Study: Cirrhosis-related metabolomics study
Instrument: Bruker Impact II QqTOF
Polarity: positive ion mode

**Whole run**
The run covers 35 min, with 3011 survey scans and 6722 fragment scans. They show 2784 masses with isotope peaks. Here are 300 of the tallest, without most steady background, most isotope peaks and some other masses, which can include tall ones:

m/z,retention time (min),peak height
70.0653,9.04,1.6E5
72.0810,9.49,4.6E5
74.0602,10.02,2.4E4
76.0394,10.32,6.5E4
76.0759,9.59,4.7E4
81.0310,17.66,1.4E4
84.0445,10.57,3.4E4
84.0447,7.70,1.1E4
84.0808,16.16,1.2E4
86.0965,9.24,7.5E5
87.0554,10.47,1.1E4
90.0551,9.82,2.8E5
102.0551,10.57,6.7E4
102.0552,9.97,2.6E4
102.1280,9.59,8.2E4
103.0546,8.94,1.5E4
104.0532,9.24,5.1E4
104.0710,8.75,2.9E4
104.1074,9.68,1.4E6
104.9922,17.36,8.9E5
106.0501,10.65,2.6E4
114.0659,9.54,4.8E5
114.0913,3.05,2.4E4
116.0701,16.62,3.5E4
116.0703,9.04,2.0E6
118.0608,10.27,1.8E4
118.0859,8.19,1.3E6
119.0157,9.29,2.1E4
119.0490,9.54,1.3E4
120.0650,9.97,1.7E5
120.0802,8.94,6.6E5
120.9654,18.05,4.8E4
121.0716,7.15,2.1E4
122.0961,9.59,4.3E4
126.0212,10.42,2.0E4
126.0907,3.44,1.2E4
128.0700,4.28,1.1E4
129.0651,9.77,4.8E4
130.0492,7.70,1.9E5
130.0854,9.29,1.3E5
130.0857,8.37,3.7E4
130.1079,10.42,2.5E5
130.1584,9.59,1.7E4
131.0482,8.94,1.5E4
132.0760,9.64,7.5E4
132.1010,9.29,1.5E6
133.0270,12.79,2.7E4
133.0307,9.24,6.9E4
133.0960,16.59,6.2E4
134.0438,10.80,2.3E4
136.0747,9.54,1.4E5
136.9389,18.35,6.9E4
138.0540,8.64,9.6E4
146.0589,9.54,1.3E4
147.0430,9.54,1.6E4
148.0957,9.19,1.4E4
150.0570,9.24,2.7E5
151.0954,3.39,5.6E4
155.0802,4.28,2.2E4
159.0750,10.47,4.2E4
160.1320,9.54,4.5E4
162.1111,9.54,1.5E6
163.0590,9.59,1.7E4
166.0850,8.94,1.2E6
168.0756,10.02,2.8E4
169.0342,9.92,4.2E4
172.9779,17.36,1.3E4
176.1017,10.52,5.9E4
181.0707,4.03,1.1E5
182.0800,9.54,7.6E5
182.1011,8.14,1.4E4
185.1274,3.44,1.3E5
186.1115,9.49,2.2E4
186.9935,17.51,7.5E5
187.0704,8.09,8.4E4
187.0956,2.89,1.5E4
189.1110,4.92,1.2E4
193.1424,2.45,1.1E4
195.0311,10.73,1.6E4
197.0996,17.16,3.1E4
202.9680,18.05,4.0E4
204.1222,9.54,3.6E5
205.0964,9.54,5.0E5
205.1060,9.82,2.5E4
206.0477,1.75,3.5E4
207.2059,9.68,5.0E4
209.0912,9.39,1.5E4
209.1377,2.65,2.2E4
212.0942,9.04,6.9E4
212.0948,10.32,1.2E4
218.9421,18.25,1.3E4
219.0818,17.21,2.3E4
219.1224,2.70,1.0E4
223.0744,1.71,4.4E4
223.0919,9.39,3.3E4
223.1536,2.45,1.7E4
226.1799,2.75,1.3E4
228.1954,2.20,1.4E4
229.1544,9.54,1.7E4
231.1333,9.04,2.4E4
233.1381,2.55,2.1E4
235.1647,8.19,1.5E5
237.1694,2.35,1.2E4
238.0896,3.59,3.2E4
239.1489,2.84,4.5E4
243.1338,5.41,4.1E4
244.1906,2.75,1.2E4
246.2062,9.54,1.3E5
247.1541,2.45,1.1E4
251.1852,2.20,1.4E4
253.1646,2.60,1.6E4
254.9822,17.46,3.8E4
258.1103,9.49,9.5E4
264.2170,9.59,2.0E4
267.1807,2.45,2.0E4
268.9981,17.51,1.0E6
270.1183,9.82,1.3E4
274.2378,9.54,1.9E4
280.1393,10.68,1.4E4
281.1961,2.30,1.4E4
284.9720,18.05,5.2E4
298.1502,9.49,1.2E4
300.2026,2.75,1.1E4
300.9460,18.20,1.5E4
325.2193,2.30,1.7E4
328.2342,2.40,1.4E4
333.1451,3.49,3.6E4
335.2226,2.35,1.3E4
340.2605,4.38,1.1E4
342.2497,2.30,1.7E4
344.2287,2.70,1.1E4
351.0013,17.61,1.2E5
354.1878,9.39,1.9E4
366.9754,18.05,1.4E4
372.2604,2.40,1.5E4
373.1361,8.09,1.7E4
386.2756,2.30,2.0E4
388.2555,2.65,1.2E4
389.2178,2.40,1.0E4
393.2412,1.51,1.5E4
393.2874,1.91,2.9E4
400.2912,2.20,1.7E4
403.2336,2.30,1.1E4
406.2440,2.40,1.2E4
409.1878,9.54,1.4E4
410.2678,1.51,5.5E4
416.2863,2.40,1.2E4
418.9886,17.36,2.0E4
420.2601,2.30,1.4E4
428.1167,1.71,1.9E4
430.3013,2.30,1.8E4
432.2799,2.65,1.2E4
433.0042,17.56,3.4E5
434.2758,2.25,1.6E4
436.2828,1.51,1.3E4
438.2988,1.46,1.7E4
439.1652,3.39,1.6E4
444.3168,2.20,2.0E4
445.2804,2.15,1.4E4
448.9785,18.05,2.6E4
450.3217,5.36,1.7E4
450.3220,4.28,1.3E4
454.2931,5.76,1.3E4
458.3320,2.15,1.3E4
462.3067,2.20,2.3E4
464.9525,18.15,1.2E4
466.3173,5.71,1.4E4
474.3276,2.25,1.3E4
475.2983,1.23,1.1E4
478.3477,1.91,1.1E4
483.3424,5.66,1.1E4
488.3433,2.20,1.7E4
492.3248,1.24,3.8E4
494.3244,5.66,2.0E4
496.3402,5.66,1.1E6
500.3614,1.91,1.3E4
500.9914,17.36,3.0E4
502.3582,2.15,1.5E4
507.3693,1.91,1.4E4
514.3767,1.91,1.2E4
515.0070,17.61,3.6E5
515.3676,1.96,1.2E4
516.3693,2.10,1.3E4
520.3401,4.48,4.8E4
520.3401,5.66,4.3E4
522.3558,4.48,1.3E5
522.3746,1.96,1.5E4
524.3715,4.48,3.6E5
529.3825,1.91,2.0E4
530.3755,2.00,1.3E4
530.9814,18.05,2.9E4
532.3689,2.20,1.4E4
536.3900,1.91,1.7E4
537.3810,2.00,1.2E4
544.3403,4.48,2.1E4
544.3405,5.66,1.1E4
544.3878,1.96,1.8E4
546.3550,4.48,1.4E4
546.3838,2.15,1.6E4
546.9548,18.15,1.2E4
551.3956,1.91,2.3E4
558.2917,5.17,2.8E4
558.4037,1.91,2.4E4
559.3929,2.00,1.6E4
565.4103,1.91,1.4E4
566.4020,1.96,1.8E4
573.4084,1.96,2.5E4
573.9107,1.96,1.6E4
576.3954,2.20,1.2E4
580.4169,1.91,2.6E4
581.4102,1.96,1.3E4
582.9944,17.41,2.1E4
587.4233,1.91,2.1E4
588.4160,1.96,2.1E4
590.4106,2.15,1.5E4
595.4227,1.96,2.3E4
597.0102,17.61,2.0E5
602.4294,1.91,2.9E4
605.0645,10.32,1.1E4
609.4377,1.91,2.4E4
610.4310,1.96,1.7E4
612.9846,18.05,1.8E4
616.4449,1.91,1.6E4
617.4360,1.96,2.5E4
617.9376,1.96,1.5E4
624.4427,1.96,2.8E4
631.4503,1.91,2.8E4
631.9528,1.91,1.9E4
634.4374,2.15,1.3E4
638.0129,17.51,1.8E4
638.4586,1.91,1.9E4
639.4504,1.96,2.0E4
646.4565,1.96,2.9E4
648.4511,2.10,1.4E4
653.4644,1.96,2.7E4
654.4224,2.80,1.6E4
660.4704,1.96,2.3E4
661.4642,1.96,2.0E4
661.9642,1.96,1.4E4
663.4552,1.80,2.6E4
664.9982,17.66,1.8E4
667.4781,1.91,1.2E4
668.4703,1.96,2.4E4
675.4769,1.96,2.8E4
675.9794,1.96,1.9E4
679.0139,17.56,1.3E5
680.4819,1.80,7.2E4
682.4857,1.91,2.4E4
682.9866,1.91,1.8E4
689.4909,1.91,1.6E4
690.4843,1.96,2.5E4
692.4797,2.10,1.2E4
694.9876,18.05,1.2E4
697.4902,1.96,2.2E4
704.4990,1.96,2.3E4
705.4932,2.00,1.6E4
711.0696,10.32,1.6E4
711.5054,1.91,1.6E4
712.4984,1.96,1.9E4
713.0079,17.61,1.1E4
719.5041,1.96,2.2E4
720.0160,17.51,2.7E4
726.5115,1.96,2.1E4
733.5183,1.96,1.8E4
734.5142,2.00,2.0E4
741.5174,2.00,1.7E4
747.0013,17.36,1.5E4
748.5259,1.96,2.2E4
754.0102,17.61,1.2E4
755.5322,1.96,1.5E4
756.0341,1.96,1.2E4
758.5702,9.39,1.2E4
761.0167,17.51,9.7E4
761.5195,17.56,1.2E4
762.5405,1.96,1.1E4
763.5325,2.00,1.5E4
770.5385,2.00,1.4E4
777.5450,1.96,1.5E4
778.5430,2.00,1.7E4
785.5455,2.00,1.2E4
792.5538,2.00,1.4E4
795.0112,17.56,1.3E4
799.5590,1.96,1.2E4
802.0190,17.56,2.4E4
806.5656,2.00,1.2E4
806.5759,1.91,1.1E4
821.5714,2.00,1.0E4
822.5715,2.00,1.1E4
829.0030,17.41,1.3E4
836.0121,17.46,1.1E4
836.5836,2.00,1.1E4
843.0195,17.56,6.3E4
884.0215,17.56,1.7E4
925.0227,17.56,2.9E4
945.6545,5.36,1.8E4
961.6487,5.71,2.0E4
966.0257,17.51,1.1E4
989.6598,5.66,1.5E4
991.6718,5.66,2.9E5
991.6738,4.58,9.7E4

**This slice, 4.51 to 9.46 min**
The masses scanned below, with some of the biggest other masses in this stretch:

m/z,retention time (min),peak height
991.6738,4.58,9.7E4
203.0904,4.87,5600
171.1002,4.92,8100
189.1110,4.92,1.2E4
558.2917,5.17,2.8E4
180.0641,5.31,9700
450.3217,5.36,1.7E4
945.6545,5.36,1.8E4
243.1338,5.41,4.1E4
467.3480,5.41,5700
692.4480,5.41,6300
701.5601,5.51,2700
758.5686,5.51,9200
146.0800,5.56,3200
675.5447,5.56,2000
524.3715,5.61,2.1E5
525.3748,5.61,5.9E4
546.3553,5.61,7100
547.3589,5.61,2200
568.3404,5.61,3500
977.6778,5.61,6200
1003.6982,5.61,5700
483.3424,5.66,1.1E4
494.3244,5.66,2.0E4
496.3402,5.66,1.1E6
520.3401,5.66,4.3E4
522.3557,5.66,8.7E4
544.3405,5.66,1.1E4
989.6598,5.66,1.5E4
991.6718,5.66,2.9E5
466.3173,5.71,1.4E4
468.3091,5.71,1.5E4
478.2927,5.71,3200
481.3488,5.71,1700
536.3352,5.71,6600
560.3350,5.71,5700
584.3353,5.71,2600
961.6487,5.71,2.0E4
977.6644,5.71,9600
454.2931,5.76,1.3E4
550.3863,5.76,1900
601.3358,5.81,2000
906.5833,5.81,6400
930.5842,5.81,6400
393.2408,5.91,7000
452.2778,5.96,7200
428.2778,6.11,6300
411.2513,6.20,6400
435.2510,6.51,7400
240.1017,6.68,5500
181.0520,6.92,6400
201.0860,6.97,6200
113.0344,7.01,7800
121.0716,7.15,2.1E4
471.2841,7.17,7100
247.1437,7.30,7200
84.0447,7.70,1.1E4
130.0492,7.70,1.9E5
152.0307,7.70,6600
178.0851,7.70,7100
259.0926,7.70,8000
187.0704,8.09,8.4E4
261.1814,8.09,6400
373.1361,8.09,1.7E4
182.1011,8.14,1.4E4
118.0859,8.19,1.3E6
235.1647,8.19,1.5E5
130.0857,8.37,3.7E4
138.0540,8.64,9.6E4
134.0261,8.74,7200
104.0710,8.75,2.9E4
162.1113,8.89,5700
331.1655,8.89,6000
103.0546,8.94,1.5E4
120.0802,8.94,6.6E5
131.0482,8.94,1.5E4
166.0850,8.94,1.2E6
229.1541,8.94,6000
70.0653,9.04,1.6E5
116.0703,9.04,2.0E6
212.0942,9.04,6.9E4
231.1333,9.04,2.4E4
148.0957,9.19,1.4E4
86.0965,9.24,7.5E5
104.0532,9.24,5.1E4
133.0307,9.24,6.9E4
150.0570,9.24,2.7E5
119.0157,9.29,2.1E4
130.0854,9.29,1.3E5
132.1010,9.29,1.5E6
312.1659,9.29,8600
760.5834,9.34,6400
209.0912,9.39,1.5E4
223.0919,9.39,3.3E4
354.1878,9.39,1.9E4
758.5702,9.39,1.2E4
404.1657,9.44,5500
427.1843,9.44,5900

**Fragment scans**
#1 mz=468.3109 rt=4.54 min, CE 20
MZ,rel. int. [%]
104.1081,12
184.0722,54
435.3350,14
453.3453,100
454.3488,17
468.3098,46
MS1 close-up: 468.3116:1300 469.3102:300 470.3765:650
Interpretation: Best ion formula, uncertain: C22H47NO7P+. Some main peaks are unassigned, so the spectrum may be mixed.

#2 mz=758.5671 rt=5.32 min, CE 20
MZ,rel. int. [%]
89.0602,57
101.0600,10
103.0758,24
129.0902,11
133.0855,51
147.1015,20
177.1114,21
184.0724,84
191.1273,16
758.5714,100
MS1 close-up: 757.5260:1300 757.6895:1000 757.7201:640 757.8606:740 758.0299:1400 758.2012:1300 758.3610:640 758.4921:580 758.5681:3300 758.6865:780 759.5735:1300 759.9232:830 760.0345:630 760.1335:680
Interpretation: Best ion formula, uncertain: C42H81NO8P+. The spectrum may be mixed.
Fragment ions: 101.0600: C5H9O2+; 103.0758: C5H11O2+; 129.0902: C7H13O2+; 147.1015: C7H15O3+; 184.0724: C5H15NO4P+; 191.1273: C9H19O4+; 758.5714: precursor

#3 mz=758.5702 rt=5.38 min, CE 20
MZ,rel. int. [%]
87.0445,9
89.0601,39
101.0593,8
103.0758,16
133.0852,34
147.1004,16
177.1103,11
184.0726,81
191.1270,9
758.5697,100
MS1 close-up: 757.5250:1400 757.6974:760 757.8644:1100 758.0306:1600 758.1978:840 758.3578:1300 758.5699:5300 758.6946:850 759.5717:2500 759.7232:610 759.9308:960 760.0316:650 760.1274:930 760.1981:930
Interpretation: Likely formula C42H80NO8P ([M+H]+, ion C42H81NO8P+). Class: Glycerophospholipids. The spectrum may be mixed.
Fragment ions: 87.0445: C4H7O2+; 101.0593: C5H9O2+; 103.0758: C5H11O2+; 147.1004: C7H15O3+; 184.0726: C5H15NO4P+; 191.1270: C9H19O4+; 758.5697: precursor

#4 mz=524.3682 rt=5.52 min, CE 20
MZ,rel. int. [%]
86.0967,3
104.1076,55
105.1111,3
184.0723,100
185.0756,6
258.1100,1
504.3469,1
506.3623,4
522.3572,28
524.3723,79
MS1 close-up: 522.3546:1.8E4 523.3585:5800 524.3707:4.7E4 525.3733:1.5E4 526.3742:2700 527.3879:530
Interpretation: Composition C26H55NO7P+; not identified further. Class: Glycerophospholipids.
Fragment ions: 104.1076: C5H14NO+; 184.0723: C5H15NO4P+; 506.3623: C26H53NO6P+; 524.3723: precursor

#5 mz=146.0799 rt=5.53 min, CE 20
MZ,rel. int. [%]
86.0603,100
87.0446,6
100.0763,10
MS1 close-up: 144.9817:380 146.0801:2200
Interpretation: [M+H]+ of C6H11NO3, probably 4-acetamidobutanoate, CC(=O)NCCCC(=O)O.
Fragment ions: 86.0603: C4H8NO+ (*CCNC(C)=O); 87.0446: C4H7O2+ (*CCCC(=O)O); 100.0763: C5H10NO+
Ranked candidates for C6H11NO3 [M+H]+: 4-acetamidobutanoate, CC(=O)NCCCC(=O)O (0.76); other (0.24)

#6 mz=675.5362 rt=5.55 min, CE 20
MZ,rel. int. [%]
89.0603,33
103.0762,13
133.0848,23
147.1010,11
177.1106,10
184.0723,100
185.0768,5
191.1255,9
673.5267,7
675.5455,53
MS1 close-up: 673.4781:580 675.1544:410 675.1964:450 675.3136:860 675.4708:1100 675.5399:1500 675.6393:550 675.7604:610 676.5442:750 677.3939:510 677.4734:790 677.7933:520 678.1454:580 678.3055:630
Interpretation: Probably SM 32:1;O2, C37H75N2O6P, as [M+H]+. The spectrum may be mixed.
Fragment ions: 103.0762: C5H11O2+; 147.1010: C7H15O3+; 184.0723: C5H15NO4P+; 675.5455: precursor

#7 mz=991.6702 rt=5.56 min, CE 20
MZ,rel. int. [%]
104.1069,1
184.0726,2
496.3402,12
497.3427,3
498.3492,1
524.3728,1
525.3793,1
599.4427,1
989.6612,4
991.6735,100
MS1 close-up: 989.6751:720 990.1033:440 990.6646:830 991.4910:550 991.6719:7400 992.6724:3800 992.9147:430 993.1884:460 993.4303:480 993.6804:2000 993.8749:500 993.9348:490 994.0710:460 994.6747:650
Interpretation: Best ion formula, uncertain: C48H101N2O14P2+.
Fragment ions: 104.1069: C5H14NO+; 184.0726: C5H15NO4P+; 991.6735: precursor

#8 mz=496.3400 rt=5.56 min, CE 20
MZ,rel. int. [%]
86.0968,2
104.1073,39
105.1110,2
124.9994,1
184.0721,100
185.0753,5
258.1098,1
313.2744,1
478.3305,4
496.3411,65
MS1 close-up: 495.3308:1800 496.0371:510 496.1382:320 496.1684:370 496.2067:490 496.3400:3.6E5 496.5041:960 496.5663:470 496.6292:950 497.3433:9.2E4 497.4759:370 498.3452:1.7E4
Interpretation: Composition C24H51NO7P+; not identified further. Class: Glycerophospholipids.
Fragment ions: 104.1073: C5H14NO+; 184.0721: C5H15NO4P+; 496.3411: precursor

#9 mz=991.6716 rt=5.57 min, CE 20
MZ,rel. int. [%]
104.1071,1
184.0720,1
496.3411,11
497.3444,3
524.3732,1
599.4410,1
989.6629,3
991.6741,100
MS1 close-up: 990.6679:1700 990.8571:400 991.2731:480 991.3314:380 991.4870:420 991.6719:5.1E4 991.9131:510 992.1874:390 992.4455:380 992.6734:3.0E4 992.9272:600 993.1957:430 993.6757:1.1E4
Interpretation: Best ion formula, uncertain: C48H101N2O14P2+.
Fragment ions: 104.1071: C5H14NO+; 184.0720: C5H15NO4P+; 991.6741: precursor

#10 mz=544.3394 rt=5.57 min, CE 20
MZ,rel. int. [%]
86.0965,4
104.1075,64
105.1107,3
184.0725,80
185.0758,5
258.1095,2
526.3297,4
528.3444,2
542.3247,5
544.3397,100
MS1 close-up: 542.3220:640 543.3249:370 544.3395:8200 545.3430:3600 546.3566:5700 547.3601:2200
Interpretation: [M+H]+ of LPC 20:4, C28H50NO7P.
Fragment ions: 86.0965: C5H12N+; 104.1075: C5H14NO+; 184.0725: C5H15NO4P+; 526.3297: C28H49NO6P+; 544.3397: precursor

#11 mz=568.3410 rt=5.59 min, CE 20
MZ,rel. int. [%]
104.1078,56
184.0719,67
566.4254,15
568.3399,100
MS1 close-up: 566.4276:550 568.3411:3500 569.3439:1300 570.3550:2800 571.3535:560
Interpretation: Tentatively the lipid LPC 22:6 (C30H50NO7P, [M+H]+).
Fragment ions: 104.1078: C5H14NO+; 184.0719: C5H15NO4P+; 568.3399: precursor

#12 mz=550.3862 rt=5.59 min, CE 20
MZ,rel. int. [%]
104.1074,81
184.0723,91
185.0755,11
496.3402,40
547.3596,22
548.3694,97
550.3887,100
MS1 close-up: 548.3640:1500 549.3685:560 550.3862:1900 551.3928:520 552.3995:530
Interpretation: Best ion formula, uncertain: C28H57NO7P+. The call may need more than this one scan.
Fragment ions: 104.1074: C5H14NO+; 184.0723: C5H15NO4P+; 496.3402: C24H51NO7P+; 550.3887: precursor

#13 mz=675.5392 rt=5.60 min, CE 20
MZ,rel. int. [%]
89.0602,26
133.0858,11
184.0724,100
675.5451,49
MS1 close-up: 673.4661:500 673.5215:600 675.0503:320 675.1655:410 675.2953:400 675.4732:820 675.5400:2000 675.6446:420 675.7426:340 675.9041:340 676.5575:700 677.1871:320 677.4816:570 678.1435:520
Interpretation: Probably SM 32:1;O2, C37H75N2O6P, as [M+H]+. The spectrum may be mixed.
Fragment ions: 184.0724: C5H15NO4P+; 675.5451: precursor

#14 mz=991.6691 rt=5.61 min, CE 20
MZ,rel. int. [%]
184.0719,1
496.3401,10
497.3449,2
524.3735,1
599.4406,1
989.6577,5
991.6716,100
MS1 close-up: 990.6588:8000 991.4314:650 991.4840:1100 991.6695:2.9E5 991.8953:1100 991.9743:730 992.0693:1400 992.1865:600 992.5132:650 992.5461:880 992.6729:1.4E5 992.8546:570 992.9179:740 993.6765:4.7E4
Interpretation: Best ion formula, uncertain: C48H101N2O14P2+.
Fragment ions: 184.0719: C5H15NO4P+; 991.6716: precursor

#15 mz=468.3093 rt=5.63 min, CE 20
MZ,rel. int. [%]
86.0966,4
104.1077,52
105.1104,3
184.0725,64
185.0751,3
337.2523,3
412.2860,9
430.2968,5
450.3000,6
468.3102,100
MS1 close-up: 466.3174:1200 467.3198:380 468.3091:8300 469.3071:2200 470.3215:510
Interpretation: Composition C22H47NO7P+; not identified further. Class: Glycerophospholipids. This scan alone may not settle the call.
Fragment ions: 86.0966: C5H12N+; 104.1077: C5H14NO+; 184.0725: C5H15NO4P+; 337.2523: C17H38O4P+; 412.2860: C19H43NO6P+; 430.2968: C19H45NO7P+; 450.3000: C22H45NO6P+; 468.3102: precursor

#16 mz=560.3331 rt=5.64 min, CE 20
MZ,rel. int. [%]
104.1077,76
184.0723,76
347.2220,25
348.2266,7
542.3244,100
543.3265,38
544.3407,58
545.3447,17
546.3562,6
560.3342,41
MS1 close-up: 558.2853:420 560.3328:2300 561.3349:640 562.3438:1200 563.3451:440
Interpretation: Probably LPC 20:4;O, C28H50NO8P, as [M+H]+.
Fragment ions: 104.1077: C5H14NO+; 184.0723: C5H15NO4P+; 347.2220: C21H31O4+; 542.3244: C28H49NO7P+; 560.3342: precursor

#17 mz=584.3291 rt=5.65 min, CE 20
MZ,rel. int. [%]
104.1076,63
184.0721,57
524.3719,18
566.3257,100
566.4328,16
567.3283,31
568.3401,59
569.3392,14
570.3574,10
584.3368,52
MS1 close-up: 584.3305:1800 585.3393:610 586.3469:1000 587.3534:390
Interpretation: Likely formula C30H50NO8P ([M+H]+, ion C30H51NO8P+). Class: Glycerophospholipids.
Fragment ions: 104.1076: C5H14NO+; 184.0721: C5H15NO4P+; 566.3257: C30H49NO7P+; 584.3368: precursor

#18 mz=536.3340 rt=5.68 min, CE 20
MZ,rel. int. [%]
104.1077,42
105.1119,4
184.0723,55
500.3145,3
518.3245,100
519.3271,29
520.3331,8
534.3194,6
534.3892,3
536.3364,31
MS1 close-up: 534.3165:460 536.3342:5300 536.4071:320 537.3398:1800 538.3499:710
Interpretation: Likely formula C26H50NO8P ([M+H]+, ion C26H51NO8P+). Class: Glycerophospholipids.
Fragment ions: 104.1077: C5H14NO+; 184.0723: C5H15NO4P+; 518.3245: C26H49NO7P+; 536.3364: precursor

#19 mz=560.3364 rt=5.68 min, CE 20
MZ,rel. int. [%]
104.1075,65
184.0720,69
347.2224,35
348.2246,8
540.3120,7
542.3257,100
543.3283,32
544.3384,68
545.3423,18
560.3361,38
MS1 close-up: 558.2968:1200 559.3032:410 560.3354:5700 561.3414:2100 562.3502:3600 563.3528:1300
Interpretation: Probably LPC 20:4;O, C28H50NO8P, as [M+H]+.
Fragment ions: 104.1075: C5H14NO+; 184.0720: C5H15NO4P+; 347.2224: C21H31O4+; 542.3257: C28H49NO7P+; 560.3361: precursor

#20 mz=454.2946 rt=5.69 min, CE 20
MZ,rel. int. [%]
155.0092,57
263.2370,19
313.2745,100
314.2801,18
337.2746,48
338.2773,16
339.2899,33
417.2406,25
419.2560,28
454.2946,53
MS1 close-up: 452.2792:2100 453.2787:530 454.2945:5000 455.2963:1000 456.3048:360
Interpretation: Likely formula C21H44NO7P ([M+H]+, ion C21H45NO7P+). Class: Glycerophospholipids.
Fragment ions: 155.0092: C3H8O5P+; 263.2370: C18H31O+; 313.2745: C19H37O3+; 419.2560: C21H40O6P+; 454.2946: precursor

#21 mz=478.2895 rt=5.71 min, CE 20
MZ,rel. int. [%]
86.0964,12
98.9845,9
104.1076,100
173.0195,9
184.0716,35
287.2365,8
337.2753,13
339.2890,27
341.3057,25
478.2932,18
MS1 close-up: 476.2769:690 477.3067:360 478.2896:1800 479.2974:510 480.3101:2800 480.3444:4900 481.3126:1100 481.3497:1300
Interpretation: Composition C23H45NO7P+; not identified further. Class: Glycerophospholipids.
Fragment ions: 86.0964: C5H12N+; 98.9845: H4O4P+; 104.1076: C5H14NO+; 173.0195: C3H10O6P+; 184.0716: C5H15NO4P+; 287.2365: C20H31O+; 337.2753: C21H37O3+; 339.2890: C21H39O3+; 341.3057: C21H41O3+; 478.2932: precursor

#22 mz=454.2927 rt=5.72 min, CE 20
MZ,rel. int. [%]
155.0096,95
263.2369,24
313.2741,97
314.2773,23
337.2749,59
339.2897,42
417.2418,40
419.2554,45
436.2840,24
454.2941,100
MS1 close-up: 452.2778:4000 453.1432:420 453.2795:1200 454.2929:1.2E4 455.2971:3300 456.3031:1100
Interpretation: Likely formula C21H44NO7P ([M+H]+, ion C21H45NO7P+). Class: Glycerophospholipids.
Fragment ions: 155.0096: C3H8O5P+; 263.2369: C18H31O+; 313.2741: C19H37O3+; 419.2554: C21H40O6P+; 436.2840: C21H43NO6P+; 454.2941: precursor

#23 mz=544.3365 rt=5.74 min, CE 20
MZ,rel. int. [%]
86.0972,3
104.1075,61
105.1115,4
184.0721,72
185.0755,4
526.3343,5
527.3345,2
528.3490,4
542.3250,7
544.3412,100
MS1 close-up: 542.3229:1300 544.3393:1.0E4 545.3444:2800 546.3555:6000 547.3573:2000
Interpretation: Probably LPC 20:4, C28H50NO7P, as [M+H]+.
Fragment ions: 104.1075: C5H14NO+; 184.0721: C5H15NO4P+; 526.3343: C28H49NO6P+; 544.3412: precursor

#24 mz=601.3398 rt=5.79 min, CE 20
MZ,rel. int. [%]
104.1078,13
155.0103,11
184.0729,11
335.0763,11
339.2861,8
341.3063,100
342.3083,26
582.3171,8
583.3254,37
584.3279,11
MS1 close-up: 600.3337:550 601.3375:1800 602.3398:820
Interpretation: [M+H]+ of LPI 18:0, C27H53O12P.
Fragment ions: 155.0103: C3H8O5P+; 335.0763: C9H20O11P+; 339.2861: C21H39O3+; 341.3063: C21H41O3+; 583.3254: C27H52O11P+

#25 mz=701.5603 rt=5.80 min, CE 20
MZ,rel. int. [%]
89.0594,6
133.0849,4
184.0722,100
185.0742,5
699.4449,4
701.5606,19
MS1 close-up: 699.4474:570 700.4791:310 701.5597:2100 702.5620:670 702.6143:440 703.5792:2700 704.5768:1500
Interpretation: [M+H]+ of SM 34:2;O2, C39H77N2O6P.
Fragment ions: 184.0722: C5H15NO4P+; 701.5606: precursor

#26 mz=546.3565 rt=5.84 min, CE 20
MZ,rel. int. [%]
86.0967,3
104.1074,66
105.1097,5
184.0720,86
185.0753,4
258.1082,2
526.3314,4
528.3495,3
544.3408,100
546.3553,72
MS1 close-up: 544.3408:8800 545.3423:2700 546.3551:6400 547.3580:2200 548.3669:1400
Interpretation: Best ion formula, uncertain: C26H54NNaO7P+. This ion alone may not settle the call.
Fragment ions: 104.1074: C5H14NO+; 546.3553: precursor

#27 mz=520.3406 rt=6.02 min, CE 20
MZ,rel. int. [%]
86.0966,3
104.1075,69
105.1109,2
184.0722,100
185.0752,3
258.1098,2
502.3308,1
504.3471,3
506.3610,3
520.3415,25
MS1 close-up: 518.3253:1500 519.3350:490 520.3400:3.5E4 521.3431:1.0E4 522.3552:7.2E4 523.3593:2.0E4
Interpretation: Likely formula C26H50NO7P ([M+H]+, ion C26H51NO7P+). Class: Glycerophospholipids.
Fragment ions: 104.1075: C5H14NO+; 184.0722: C5H15NO4P+; 520.3415: precursor

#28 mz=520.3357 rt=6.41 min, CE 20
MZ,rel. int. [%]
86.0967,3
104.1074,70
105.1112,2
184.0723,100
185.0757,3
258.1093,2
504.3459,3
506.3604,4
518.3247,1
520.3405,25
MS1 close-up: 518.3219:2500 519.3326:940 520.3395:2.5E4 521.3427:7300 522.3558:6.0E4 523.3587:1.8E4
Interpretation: Likely formula C26H50NO7P ([M+H]+, ion C26H51NO7P+).
Fragment ions: 104.1074: C5H14NO+; 184.0723: C5H15NO4P+; 520.3405: precursor

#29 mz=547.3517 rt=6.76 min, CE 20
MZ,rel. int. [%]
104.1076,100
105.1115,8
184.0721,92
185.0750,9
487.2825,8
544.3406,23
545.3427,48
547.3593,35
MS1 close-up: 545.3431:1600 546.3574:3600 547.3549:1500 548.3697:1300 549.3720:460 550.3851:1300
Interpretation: Best ion formula, uncertain: C25H53N2NaO7P+. This ion alone may not settle the call.
Fragment ions: 104.1076: C5H14NO+; 487.2825: C23H45NaO7P+

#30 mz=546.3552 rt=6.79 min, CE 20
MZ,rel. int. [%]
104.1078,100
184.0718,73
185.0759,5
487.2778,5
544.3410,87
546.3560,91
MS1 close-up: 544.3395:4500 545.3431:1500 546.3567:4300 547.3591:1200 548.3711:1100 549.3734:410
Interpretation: Likely formula C28H52NO7P ([M+H]+, ion C28H53NO7P+).
Fragment ions: 104.1078: C5H14NO+; 184.0718: C5H15NO4P+; 487.2778: C25H44O7P+; 546.3560: precursor

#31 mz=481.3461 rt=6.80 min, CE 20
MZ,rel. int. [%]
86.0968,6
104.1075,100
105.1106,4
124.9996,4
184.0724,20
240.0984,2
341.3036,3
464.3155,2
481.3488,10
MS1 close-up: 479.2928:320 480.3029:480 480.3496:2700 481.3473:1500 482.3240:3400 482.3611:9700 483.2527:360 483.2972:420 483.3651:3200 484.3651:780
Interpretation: Best ion formula, uncertain: C24H51NO6P+. What was isolated is the M+1 isotope of that ion.

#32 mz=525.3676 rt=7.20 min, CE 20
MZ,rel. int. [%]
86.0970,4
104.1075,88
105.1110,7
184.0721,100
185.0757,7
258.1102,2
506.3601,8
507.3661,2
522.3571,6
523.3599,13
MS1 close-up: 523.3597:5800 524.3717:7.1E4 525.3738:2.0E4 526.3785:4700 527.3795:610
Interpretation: Best ion formula, uncertain: C25H54N2O7P+.
Fragment ions: 86.0970: C5H12N+; 104.1075: C5H14NO+; 184.0721: C5H15NO4P+

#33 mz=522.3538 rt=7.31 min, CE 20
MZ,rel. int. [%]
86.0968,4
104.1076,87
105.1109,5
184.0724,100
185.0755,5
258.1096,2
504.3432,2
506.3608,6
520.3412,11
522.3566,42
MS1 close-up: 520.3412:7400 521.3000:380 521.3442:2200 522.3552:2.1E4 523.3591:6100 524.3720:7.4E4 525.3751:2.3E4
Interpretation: Composition C26H53NO7P+; not identified further. Class: Glycerophospholipids.
Fragment ions: 104.1076: C5H14NO+; 184.0724: C5H15NO4P+; 522.3566: precursor

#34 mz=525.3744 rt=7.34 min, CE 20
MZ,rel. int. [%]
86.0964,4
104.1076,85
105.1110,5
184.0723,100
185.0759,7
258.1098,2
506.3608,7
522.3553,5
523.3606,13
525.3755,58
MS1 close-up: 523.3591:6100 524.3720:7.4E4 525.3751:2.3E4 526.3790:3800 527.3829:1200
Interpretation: Composition C26H55NO7P+; not identified further. Class: Glycerophospholipids. What was isolated is the M+1 isotope of that ion.

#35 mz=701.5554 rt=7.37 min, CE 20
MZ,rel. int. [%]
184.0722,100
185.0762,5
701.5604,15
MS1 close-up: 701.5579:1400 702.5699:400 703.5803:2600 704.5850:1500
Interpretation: Likely formula C39H77N2O6P ([M+H]+, ion C39H78N2O6P+). Class: Sphingolipids. This scan alone may not settle the call.
Fragment ions: 184.0722: C5H15NO4P+; 701.5604: precursor

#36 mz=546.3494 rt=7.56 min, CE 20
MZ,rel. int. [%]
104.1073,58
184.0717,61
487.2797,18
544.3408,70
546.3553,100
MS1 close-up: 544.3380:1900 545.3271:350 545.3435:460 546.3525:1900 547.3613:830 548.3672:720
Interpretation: Composition C28H53NO7P+; not identified further. Class: Glycerophospholipids.
Fragment ions: 104.1073: C5H14NO+; 184.0717: C5H15NO4P+; 487.2797: C25H44O7P+; 546.3553: precursor

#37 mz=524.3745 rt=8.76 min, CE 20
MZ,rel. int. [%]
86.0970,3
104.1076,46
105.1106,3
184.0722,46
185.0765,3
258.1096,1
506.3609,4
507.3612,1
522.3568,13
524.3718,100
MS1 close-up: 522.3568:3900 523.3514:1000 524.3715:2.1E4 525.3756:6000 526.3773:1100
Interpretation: This mass peaks at the same time as that of scan 26, and the two masses fit one molecule, C26H54NO7P, as [M+Na]+ there and [M+H]+ here. That would make the ion C26H55NO7P+.
Fragment ions: 86.0970: C5H12N+; 104.1076: C5H14NO+; 184.0722: C5H15NO4P+; 506.3609: C26H53NO6P+; 524.3718: precursor

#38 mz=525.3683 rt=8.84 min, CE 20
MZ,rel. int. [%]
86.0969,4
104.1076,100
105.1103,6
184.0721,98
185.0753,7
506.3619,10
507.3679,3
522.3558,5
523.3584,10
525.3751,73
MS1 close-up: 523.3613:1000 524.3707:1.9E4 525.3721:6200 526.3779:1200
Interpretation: Composition C26H55NO7P+; not identified further. Class: Glycerophospholipids. What was isolated is the M+1 isotope of that ion.

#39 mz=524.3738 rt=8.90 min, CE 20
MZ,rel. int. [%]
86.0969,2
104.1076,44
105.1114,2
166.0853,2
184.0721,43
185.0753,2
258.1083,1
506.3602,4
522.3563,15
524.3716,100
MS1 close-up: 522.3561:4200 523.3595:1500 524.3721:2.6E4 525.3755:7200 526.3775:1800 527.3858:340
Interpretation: This mass peaks at the same time as that of scan 26, and together they fit one molecule, C26H54NO7P, as [M+Na]+ there and [M+H]+ here. The ion is then C26H55NO7P+.
Fragment ions: 86.0969: C5H12N+; 104.1076: C5H14NO+; 166.0853: C9H12NO2+; 184.0721: C5H15NO4P+; 506.3602: C26H53NO6P+; 524.3716: precursor

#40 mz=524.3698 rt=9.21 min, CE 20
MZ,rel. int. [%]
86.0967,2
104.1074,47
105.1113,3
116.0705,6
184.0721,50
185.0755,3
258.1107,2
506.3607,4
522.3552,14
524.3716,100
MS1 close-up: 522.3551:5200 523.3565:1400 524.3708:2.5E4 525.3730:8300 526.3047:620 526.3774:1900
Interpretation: This mass peaks at the same time as that of scan 26, and together they fit one molecule, C26H54NO7P, as [M+Na]+ there and [M+H]+ here. The ion is then C26H55NO7P+.
Fragment ions: 86.0967: C5H12N+; 104.1074: C5H14NO+; 116.0705: C5H10NO2+; 184.0721: C5H15NO4P+; 506.3607: C26H53NO6P+; 524.3716: precursor

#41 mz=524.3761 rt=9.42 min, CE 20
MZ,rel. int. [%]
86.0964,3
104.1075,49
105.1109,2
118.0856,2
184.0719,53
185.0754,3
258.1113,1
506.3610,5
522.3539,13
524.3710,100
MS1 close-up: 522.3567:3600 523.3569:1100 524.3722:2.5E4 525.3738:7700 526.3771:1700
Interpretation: This mass peaks at the same time as that of scan 26, and together they fit one molecule, C26H54NO7P, as [M+Na]+ there and [M+H]+ here. The ion is then C26H55NO7P+.
Fragment ions: 86.0964: C5H12N+; 104.1075: C5H14NO+; 118.0856: C5H12NO2+; 184.0719: C5H15NO4P+; 506.3610: C26H53NO6P+; 524.3710: precursor

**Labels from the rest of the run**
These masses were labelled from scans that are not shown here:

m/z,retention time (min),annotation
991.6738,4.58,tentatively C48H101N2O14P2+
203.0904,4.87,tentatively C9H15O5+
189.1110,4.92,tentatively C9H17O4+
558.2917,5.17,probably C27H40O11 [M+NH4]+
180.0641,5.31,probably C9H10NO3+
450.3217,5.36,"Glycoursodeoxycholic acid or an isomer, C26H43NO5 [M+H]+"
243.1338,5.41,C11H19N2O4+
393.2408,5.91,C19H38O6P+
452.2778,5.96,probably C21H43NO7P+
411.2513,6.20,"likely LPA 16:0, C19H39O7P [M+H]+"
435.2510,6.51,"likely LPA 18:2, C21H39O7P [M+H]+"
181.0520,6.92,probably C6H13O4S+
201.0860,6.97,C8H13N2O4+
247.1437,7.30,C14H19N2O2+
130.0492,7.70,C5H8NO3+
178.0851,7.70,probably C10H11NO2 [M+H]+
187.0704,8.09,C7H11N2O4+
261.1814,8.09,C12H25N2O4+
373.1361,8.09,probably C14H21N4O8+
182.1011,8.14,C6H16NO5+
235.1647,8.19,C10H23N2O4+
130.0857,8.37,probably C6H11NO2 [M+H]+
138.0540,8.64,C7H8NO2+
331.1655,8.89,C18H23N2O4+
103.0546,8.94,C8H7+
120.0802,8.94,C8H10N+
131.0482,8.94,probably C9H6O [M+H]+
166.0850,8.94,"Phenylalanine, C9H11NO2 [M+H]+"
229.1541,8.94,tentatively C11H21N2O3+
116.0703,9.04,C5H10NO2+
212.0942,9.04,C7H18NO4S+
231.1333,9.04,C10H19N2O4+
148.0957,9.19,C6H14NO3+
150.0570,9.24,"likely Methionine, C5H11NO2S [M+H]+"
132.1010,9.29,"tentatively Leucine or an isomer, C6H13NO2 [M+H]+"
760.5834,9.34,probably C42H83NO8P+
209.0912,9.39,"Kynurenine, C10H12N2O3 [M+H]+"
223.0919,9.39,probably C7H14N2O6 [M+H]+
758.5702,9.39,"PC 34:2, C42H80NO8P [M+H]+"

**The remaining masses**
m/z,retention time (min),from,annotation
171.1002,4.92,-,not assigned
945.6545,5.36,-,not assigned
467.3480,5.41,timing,probably [M+NH4]+ of the molecule that gives 450.3217 (Glycoursodeoxycholic acid or an isomer)
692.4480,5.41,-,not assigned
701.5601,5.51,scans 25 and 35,"SM 34:2;O2, C39H77N2O6P [M+H]+"
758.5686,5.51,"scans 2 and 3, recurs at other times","probably C42H80NO8P [M+H]+ (the spectrum may be mixed) (perhaps background, or a peak's tail)"
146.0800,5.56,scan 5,"likely 4-acetamidobutanoate, C6H11NO3 [M+H]+"
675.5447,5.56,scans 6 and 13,"likely SM 32:1;O2, C37H75N2O6P [M+H]+ (the spectrum may be mixed)"
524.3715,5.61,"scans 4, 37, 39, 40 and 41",C26H55NO7P+
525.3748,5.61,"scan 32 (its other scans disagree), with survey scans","probably an isotope peak of 524.3715, and not the ion that its scan alone suggests"
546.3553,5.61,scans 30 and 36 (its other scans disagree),probably C28H52NO7P [M+H]+
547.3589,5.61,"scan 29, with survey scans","probably an isotope peak of 546.3553, and not the ion that its scan alone suggests"
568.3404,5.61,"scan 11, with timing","tentatively LPC 22:6, C30H50NO7P [M+H]+, though it may just be [M+Na]+ of the molecule that gives 546.3553 (C28H52NO7P)"
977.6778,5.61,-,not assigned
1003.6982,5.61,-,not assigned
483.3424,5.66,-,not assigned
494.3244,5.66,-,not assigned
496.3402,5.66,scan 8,C24H51NO7P+
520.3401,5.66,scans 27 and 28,probably C26H50NO7P [M+H]+
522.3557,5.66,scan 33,C26H53NO7P+
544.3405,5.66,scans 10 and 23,"LPC 20:4, C28H50NO7P [M+H]+"
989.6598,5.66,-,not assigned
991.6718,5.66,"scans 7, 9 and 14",tentatively C48H101N2O14P2+
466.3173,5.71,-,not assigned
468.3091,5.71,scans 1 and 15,tentatively C22H47NO7P+ (the spectrum may be mixed)
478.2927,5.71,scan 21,C23H45NO7P+
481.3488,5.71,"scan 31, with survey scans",probably an isotope peak of 480.3458
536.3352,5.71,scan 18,probably C26H50NO8P [M+H]+
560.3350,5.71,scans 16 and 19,"likely LPC 20:4;O, C28H50NO8P [M+H]+"
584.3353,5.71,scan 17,probably C30H50NO8P [M+H]+
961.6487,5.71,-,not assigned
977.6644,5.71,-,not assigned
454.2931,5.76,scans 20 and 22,probably C21H44NO7P [M+H]+
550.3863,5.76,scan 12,tentatively C28H57NO7P+
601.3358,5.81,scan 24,"LPI 18:0, C27H53O12P [M+H]+"
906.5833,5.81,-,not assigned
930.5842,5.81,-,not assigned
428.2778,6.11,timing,probably [M+NH4]+ of the molecule that gives 411.2513 (likely LPA 16:0)
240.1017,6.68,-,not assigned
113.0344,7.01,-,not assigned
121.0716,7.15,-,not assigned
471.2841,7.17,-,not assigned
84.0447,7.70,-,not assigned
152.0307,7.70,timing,probably [M+Na]+ of the molecule that gives 130.0492 (C5H7NO3)
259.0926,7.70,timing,probably [2M+H]+ of the molecule that gives 130.0492 (C5H7NO3)
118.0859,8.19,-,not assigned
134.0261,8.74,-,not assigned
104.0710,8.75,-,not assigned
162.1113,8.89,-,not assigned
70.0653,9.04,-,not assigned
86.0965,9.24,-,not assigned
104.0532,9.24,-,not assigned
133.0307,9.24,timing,probably [M+H-NH3]+ of the molecule that gives 150.0570 (likely Methionine)
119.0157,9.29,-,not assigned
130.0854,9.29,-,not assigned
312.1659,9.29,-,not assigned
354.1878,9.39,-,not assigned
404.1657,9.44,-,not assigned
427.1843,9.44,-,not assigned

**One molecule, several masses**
- At 5.36 min, 2 masses probably come from one molecule, Glycoursodeoxycholic acid or an isomer (C26H43NO5): 450.3217 [M+H]+ and 467.3480 [M+NH4]+.
- At 6.20 min, 2 masses probably come from one molecule, likely LPA 16:0 (C19H39O7P): 411.2513 [M+H]+ and 428.2778 [M+NH4]+.
- At 7.70 min, 3 masses probably come from one molecule, C5H7NO3: 130.0492 [M+H]+, 152.0307 [M+Na]+ and 259.0926 [2M+H]+.
- At 9.24 min, 2 masses probably come from one molecule, likely Methionine (C5H11NO2S): 150.0570 [M+H]+ and 133.0307 [M+H-NH3]+.